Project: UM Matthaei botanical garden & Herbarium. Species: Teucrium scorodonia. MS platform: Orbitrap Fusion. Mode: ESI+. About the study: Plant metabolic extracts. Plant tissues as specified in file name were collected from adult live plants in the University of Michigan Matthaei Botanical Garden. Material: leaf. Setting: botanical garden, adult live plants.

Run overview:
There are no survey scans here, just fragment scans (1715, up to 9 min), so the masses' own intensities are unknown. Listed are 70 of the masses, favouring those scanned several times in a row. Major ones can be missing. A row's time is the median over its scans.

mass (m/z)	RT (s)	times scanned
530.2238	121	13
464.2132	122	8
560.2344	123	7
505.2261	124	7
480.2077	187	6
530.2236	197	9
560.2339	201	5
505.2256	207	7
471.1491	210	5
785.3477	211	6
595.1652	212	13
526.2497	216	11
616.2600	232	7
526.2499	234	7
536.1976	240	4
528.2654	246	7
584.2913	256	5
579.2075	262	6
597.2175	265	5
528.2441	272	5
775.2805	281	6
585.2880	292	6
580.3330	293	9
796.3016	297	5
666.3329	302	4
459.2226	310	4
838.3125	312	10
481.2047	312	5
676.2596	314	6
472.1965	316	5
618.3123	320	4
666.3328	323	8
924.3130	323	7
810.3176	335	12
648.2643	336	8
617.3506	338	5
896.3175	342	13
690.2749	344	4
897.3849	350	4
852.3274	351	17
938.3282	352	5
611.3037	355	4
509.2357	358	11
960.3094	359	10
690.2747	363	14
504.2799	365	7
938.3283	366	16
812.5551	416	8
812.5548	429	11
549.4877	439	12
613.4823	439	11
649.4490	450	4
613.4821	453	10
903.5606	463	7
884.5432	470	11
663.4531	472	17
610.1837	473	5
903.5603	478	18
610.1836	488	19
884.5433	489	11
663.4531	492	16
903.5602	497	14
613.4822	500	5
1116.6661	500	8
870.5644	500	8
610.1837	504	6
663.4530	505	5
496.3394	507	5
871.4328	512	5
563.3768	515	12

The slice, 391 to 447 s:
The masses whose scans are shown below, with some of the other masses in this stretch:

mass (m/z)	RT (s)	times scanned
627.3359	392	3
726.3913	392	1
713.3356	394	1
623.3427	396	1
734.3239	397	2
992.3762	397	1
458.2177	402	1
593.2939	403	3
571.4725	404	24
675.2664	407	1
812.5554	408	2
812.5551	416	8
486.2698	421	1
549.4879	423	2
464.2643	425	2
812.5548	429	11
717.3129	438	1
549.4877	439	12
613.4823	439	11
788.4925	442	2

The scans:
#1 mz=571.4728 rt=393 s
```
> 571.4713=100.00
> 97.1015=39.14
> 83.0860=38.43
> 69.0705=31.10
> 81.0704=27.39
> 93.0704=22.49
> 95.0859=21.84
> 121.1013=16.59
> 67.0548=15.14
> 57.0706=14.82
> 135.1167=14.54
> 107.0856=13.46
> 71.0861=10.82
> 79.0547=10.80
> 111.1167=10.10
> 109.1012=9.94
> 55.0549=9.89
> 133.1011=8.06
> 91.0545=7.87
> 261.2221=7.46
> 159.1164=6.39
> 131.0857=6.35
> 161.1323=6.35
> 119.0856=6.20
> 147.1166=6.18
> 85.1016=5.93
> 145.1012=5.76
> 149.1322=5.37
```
Composition C37H63O4+; not identified further. Estimated probability 0.99.
Peaks: 55.0549: C4H7+ | 57.0706: C4H9+ | 67.0548: C5H7+ | 69.0705: C5H9+ | 71.0861: C5H11+ | 79.0547: C6H7+ | 81.0704: C6H9+ | 83.0860: C6H11+ | 85.1016: C6H13+ | 91.0545: C7H7+ | 93.0704: C7H9+ | 95.0859: C7H11+ | 97.1015: C7H13+ | 107.0856: C8H11+ | 109.1012: C8H13+ | 111.1167: C8H15+ | 119.0856: C9H11+ | 121.1013: C9H13+ | 131.0857: C10H11+ | 133.1011: C10H13+ | 135.1167: C10H15+ | 145.1012: C11H13+ | 147.1166: C11H15+ | 149.1322: C11H17+ | 159.1164: C12H15+ | 161.1323: C12H17+ | 261.2221: C18H29O+ | 571.4713: C37H63O4+ (precursor)

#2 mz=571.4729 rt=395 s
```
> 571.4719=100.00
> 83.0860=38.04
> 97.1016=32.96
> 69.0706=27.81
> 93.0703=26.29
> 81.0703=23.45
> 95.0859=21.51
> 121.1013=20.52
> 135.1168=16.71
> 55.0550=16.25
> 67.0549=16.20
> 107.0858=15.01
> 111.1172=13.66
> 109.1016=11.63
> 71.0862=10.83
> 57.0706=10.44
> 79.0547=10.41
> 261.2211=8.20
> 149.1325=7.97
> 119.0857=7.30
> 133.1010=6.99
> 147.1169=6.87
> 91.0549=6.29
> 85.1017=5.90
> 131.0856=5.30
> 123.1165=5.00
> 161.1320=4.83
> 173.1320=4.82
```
Composition C37H63O4+; not identified further. Estimated probability 0.99. Likely class: Glycerolipids.
Peaks: 55.0550: C4H7+ | 57.0706: C4H9+ | 67.0549: C5H7+ | 69.0706: C5H9+ | 71.0862: C5H11+ | 79.0547: C6H7+ | 81.0703: C6H9+ | 83.0860: C6H11+ | 85.1017: C6H13+ | 91.0549: C7H7+ | 93.0703: C7H9+ | 95.0859: C7H11+ | 97.1016: C7H13+ | 107.0858: C8H11+ | 109.1016: C8H13+ | 111.1172: C8H15+ | 119.0857: C9H11+ | 121.1013: C9H13+ | 123.1165: C9H15+ | 131.0856: C10H11+ | 133.1010: C10H13+ | 135.1168: C10H15+ | 147.1169: C11H15+ | 149.1325: C11H17+ | 161.1320: C12H17+ | 173.1320: C13H17+ | 261.2211: C18H29O+ | 571.4719: C37H63O4+ (precursor)

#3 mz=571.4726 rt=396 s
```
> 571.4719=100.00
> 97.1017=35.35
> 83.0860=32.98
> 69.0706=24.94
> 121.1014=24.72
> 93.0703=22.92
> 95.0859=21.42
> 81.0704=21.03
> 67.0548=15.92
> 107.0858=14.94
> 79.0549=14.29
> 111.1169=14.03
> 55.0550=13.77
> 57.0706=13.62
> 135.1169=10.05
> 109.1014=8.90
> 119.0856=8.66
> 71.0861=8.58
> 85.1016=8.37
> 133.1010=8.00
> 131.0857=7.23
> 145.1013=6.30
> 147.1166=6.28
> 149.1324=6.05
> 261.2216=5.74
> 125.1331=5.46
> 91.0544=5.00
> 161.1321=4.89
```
Composition C37H63O4+; not identified further. Estimated probability 0.99.
Peaks: 55.0550: C4H7+ | 57.0706: C4H9+ | 67.0548: C5H7+ | 69.0706: C5H9+ | 71.0861: C5H11+ | 79.0549: C6H7+ | 81.0704: C6H9+ | 83.0860: C6H11+ | 85.1016: C6H13+ | 91.0544: C7H7+ | 93.0703: C7H9+ | 95.0859: C7H11+ | 97.1017: C7H13+ | 107.0858: C8H11+ | 109.1014: C8H13+ | 111.1169: C8H15+ | 119.0856: C9H11+ | 121.1014: C9H13+ | 125.1331: C9H17+ | 131.0857: C10H11+ | 133.1010: C10H13+ | 135.1169: C10H15+ | 145.1013: C11H13+ | 147.1166: C11H15+ | 149.1324: C11H17+ | 161.1321: C12H17+ | 261.2216: C18H29O+ | 571.4719: C37H63O4+ (precursor)

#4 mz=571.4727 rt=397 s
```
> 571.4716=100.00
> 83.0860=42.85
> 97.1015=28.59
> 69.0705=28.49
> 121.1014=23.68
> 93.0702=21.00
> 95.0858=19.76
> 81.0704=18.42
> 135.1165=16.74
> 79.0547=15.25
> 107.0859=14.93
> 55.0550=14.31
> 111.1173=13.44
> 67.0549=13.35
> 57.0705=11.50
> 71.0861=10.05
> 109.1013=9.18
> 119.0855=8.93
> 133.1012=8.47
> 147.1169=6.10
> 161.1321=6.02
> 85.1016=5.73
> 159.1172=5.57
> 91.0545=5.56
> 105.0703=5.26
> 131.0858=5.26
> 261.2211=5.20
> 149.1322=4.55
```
Composition C37H63O4+; not identified further. Estimated probability 0.99.
Peaks: 55.0550: C4H7+ | 57.0705: C4H9+ | 67.0549: C5H7+ | 69.0705: C5H9+ | 71.0861: C5H11+ | 79.0547: C6H7+ | 81.0704: C6H9+ | 83.0860: C6H11+ | 85.1016: C6H13+ | 91.0545: C7H7+ | 93.0702: C7H9+ | 95.0858: C7H11+ | 97.1015: C7H13+ | 105.0703: C8H9+ | 107.0859: C8H11+ | 109.1013: C8H13+ | 111.1173: C8H15+ | 119.0855: C9H11+ | 121.1014: C9H13+ | 131.0858: C10H11+ | 133.1012: C10H13+ | 135.1165: C10H15+ | 147.1169: C11H15+ | 149.1322: C11H17+ | 159.1172: C12H15+ | 161.1321: C12H17+ | 261.2211: C18H29O+ | 571.4716: C37H63O4+ (precursor)

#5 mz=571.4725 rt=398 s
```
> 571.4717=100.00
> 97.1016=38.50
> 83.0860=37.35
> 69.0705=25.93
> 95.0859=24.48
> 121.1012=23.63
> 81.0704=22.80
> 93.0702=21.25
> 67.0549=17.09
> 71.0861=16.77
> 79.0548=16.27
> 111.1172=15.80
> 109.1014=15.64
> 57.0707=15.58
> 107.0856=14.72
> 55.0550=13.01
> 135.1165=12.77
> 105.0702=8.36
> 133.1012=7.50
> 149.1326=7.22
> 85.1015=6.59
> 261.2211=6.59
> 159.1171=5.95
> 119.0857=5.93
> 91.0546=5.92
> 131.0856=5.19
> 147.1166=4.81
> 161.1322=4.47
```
Composition C37H63O4+; not identified further. Estimated probability 0.99. Likely class: Glycerolipids.
Peaks: 55.0550: C4H7+ | 57.0707: C4H9+ | 67.0549: C5H7+ | 69.0705: C5H9+ | 71.0861: C5H11+ | 79.0548: C6H7+ | 81.0704: C6H9+ | 83.0860: C6H11+ | 85.1015: C6H13+ | 91.0546: C7H7+ | 93.0702: C7H9+ | 95.0859: C7H11+ | 97.1016: C7H13+ | 105.0702: C8H9+ | 107.0856: C8H11+ | 109.1014: C8H13+ | 111.1172: C8H15+ | 119.0857: C9H11+ | 121.1012: C9H13+ | 131.0856: C10H11+ | 133.1012: C10H13+ | 135.1165: C10H15+ | 147.1166: C11H15+ | 149.1326: C11H17+ | 159.1171: C12H15+ | 161.1322: C12H17+ | 261.2211: C18H29O+ | 571.4717: C37H63O4+ (precursor)

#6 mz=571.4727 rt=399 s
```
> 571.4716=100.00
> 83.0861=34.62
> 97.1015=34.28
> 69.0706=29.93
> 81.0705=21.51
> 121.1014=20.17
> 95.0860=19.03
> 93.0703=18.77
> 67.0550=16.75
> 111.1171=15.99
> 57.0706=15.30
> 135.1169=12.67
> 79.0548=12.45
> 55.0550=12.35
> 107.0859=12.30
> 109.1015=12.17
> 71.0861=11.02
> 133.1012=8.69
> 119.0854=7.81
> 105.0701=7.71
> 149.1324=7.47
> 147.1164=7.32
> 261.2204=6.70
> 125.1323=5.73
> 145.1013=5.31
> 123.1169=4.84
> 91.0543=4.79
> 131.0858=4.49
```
Composition C37H63O4+; not identified further. Estimated probability 0.99.
Peaks: 55.0550: C4H7+ | 57.0706: C4H9+ | 67.0550: C5H7+ | 69.0706: C5H9+ | 71.0861: C5H11+ | 79.0548: C6H7+ | 81.0705: C6H9+ | 83.0861: C6H11+ | 91.0543: C7H7+ | 93.0703: C7H9+ | 95.0860: C7H11+ | 97.1015: C7H13+ | 105.0701: C8H9+ | 107.0859: C8H11+ | 109.1015: C8H13+ | 111.1171: C8H15+ | 119.0854: C9H11+ | 121.1014: C9H13+ | 123.1169: C9H15+ | 125.1323: C9H17+ | 131.0858: C10H11+ | 133.1012: C10H13+ | 135.1169: C10H15+ | 145.1013: C11H13+ | 147.1164: C11H15+ | 149.1324: C11H17+ | 571.4716: C37H63O4+ (precursor)

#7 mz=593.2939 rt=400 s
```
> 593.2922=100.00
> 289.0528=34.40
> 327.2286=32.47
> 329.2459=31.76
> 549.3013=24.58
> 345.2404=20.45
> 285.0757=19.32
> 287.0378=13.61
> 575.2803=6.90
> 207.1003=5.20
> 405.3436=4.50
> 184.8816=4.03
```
Likely formula C29H46O11 ([M+Na]+, ion C29H46NaO11+). Estimated probability 0.92.
Peaks: 207.1003: C10H16NaO3+ | 285.0757: C16H13O5+ | 287.0378: C9H12NaO9+ | 289.0528: C9H14NaO9+ | 327.2286: C20H32NaO2+ | 329.2459: C20H34NaO2+ | 345.2404: C20H34NaO3+ | 593.2922: C29H46NaO11+ (precursor)
Chance of each structure for C29H46O11 [M+Na]+: C=C1C(OC2OC(COC(=O)CC(=O)O)C(O)C(O)C2O)CC2C(C)(C)C(O)CCC2(C)C1CCC(C)=CCO: 0.48 | something else: 0.52

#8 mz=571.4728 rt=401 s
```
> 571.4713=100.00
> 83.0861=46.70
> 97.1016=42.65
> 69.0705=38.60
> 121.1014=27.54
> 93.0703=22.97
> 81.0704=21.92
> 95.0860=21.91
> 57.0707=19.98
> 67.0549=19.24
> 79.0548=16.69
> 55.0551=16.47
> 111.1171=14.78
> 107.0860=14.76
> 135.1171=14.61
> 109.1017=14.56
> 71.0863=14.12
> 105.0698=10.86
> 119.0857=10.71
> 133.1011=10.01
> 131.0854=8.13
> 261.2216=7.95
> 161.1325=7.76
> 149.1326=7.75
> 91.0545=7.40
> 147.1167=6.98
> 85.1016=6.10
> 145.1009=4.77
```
Composition C37H63O4+; not identified further. Estimated probability 0.99.
Peaks: 55.0551: C4H7+ | 57.0707: C4H9+ | 67.0549: C5H7+ | 69.0705: C5H9+ | 71.0863: C5H11+ | 79.0548: C6H7+ | 81.0704: C6H9+ | 83.0861: C6H11+ | 85.1016: C6H13+ | 91.0545: C7H7+ | 93.0703: C7H9+ | 95.0860: C7H11+ | 97.1016: C7H13+ | 105.0698: C8H9+ | 107.0860: C8H11+ | 109.1017: C8H13+ | 111.1171: C8H15+ | 119.0857: C9H11+ | 121.1014: C9H13+ | 131.0854: C10H11+ | 133.1011: C10H13+ | 135.1171: C10H15+ | 145.1009: C11H13+ | 147.1167: C11H15+ | 149.1326: C11H17+ | 161.1325: C12H17+ | 261.2216: C18H29O+ | 571.4713: C37H63O4+ (precursor)

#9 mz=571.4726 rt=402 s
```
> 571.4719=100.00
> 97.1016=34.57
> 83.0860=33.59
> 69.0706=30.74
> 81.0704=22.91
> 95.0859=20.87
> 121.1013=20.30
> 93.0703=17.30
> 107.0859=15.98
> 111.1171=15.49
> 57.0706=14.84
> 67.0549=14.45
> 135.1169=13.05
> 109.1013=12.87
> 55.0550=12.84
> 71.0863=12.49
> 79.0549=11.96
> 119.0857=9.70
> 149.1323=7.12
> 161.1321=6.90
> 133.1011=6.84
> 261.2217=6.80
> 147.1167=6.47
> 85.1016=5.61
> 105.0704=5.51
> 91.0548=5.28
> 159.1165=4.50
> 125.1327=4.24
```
Composition C37H63O4+; not identified further. Estimated probability 0.99.
Peaks: 55.0550: C4H7+ | 57.0706: C4H9+ | 67.0549: C5H7+ | 69.0706: C5H9+ | 71.0863: C5H11+ | 79.0549: C6H7+ | 81.0704: C6H9+ | 83.0860: C6H11+ | 85.1016: C6H13+ | 91.0548: C7H7+ | 93.0703: C7H9+ | 95.0859: C7H11+ | 97.1016: C7H13+ | 105.0704: C8H9+ | 107.0859: C8H11+ | 109.1013: C8H13+ | 111.1171: C8H15+ | 119.0857: C9H11+ | 121.1013: C9H13+ | 125.1327: C9H17+ | 133.1011: C10H13+ | 135.1169: C10H15+ | 147.1167: C11H15+ | 149.1323: C11H17+ | 159.1165: C12H15+ | 161.1321: C12H17+ | 261.2217: C18H29O+ | 571.4719: C37H63O4+ (precursor)

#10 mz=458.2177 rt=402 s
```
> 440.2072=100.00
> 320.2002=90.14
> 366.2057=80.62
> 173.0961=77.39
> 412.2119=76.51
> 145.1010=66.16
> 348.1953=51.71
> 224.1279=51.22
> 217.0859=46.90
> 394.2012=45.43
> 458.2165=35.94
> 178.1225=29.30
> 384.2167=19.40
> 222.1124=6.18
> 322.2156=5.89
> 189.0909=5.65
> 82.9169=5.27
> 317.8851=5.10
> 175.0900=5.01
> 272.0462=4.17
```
Likely formula C25H31NO7 ([M+H]+, ion C25H32NO7+). Estimated probability 0.75.
Peaks: 145.1010: C11H13+ | 173.0961: C12H13O+ | 178.1225: C11H16NO+ | 189.0909: C12H13O2+ | 217.0859: C13H13O3+ | 222.1124: C12H16NO3+ | 224.1279: C12H18NO3+ | 320.2002: C22H26NO+ | 322.2156: C22H28NO+ | 348.1953: C23H26NO2+ | 366.2057: C23H28NO3+ (loss of C2H4O4) | 384.2167: C23H30NO4+ (loss of C2H2O3) | 394.2012: C24H28NO4+ (loss of CH2O2 + H2O) | 412.2119: C24H30NO5+ (loss of CH2O2) | 440.2072: C25H30NO6+ (loss of H2O) | 458.2165: C25H32NO7+ (precursor)

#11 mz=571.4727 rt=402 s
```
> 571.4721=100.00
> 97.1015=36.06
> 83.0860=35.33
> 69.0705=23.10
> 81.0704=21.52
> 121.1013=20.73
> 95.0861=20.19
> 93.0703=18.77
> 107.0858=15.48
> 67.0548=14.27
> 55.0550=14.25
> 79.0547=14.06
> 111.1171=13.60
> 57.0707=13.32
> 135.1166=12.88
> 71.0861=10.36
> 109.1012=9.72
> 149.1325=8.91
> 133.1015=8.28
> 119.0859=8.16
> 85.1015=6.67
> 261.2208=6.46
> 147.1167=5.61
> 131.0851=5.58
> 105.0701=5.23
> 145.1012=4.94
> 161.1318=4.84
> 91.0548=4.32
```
Composition C37H63O4+; not identified further. Estimated probability 0.99.
Peaks: 55.0550: C4H7+ | 57.0707: C4H9+ | 67.0548: C5H7+ | 69.0705: C5H9+ | 71.0861: C5H11+ | 79.0547: C6H7+ | 81.0704: C6H9+ | 83.0860: C6H11+ | 85.1015: C6H13+ | 91.0548: C7H7+ | 93.0703: C7H9+ | 95.0861: C7H11+ | 97.1015: C7H13+ | 105.0701: C8H9+ | 107.0858: C8H11+ | 109.1012: C8H13+ | 111.1171: C8H15+ | 119.0859: C9H11+ | 121.1013: C9H13+ | 131.0851: C10H11+ | 133.1015: C10H13+ | 135.1166: C10H15+ | 145.1012: C11H13+ | 147.1167: C11H15+ | 149.1325: C11H17+ | 161.1318: C12H17+ | 261.2208: C18H29O+ | 571.4721: C37H63O4+ (precursor)

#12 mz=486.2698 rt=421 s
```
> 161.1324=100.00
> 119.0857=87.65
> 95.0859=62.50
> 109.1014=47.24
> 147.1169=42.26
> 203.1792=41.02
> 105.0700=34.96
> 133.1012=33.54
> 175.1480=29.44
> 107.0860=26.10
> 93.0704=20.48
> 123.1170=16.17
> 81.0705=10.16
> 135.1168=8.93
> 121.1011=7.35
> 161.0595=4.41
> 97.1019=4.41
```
Likely formula C24H36O9 ([M+NH4]+, ion C24H40NO9+). Estimated probability 0.71.
Peaks: 81.0705: C6H9+ | 93.0704: C7H9+ | 95.0859: C7H11+ | 97.1019: C7H13+ | 105.0700: C8H9+ | 107.0860: C8H11+ | 109.1014: C8H13+ | 119.0857: C9H11+ | 121.1011: C9H13+ | 123.1170: C9H15+ | 133.1012: C10H13+ | 135.1168: C10H15+ | 147.1169: C11H15+ | 161.0595: C10H9O2+ | 161.1324: C12H17+ | 175.1480: C13H19+ | 203.1792: C15H23+

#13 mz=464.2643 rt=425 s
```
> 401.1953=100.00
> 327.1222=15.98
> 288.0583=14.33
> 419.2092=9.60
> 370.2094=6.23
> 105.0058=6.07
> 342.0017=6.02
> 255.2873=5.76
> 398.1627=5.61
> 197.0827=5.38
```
Best ion formula, uncertain: C25H38NO7+. Estimated probability 0.83.
Peaks: 401.1953: C23H29O6+ | 419.2092: C23H31O7+ (loss of C2H7N)

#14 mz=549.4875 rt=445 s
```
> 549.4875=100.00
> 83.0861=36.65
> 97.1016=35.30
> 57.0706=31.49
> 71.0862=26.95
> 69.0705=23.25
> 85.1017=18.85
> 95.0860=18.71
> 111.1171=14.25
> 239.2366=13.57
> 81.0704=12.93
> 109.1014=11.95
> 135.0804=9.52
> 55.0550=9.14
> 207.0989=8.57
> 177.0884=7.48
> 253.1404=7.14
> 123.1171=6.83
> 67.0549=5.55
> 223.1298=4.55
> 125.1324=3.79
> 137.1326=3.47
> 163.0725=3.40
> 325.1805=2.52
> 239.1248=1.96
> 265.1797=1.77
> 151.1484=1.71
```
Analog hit: DG 34:1 | [M+H-H2O]+ | delta -28.0313 | -C2H4. That gives C35H65O4+. The formula is firmer than the structure.
Peaks: 55.0550: C4H7+ | 57.0706: C4H9+ | 67.0549: C5H7+ | 69.0705: C5H9+ | 71.0862: C5H11+ | 81.0704: C6H9+ | 83.0861: C6H11+ | 85.1017: C6H13+ | 95.0860: C7H11+ | 97.1016: C7H13+ | 109.1014: C8H13+ | 111.1171: C8H15+ | 123.1171: C9H15+ | 125.1324: C9H17+ | 137.1326: C10H17+ | 151.1484: C11H19+ | 239.2366: C16H31O+ | 549.4875: C35H65O4+ (precursor)

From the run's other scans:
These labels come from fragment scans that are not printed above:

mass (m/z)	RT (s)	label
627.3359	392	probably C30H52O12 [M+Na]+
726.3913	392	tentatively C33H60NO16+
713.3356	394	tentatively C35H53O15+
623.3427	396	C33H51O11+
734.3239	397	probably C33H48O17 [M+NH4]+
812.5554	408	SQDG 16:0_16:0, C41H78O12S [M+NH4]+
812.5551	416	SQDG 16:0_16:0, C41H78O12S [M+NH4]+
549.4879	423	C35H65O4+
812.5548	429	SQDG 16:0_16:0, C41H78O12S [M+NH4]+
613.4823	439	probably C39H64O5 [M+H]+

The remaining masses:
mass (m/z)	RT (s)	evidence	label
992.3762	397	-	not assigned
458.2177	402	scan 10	probably C25H31NO7 [M+H]+
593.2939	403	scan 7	probably C29H46O11 [M+Na]+
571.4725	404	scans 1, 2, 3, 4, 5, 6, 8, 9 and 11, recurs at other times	C37H63O4+ (perhaps background, or a peak's tail)
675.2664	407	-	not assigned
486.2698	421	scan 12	probably C24H36O9 [M+NH4]+
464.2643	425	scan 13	tentatively C25H38NO7+
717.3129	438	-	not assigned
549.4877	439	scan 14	C35H65O4+
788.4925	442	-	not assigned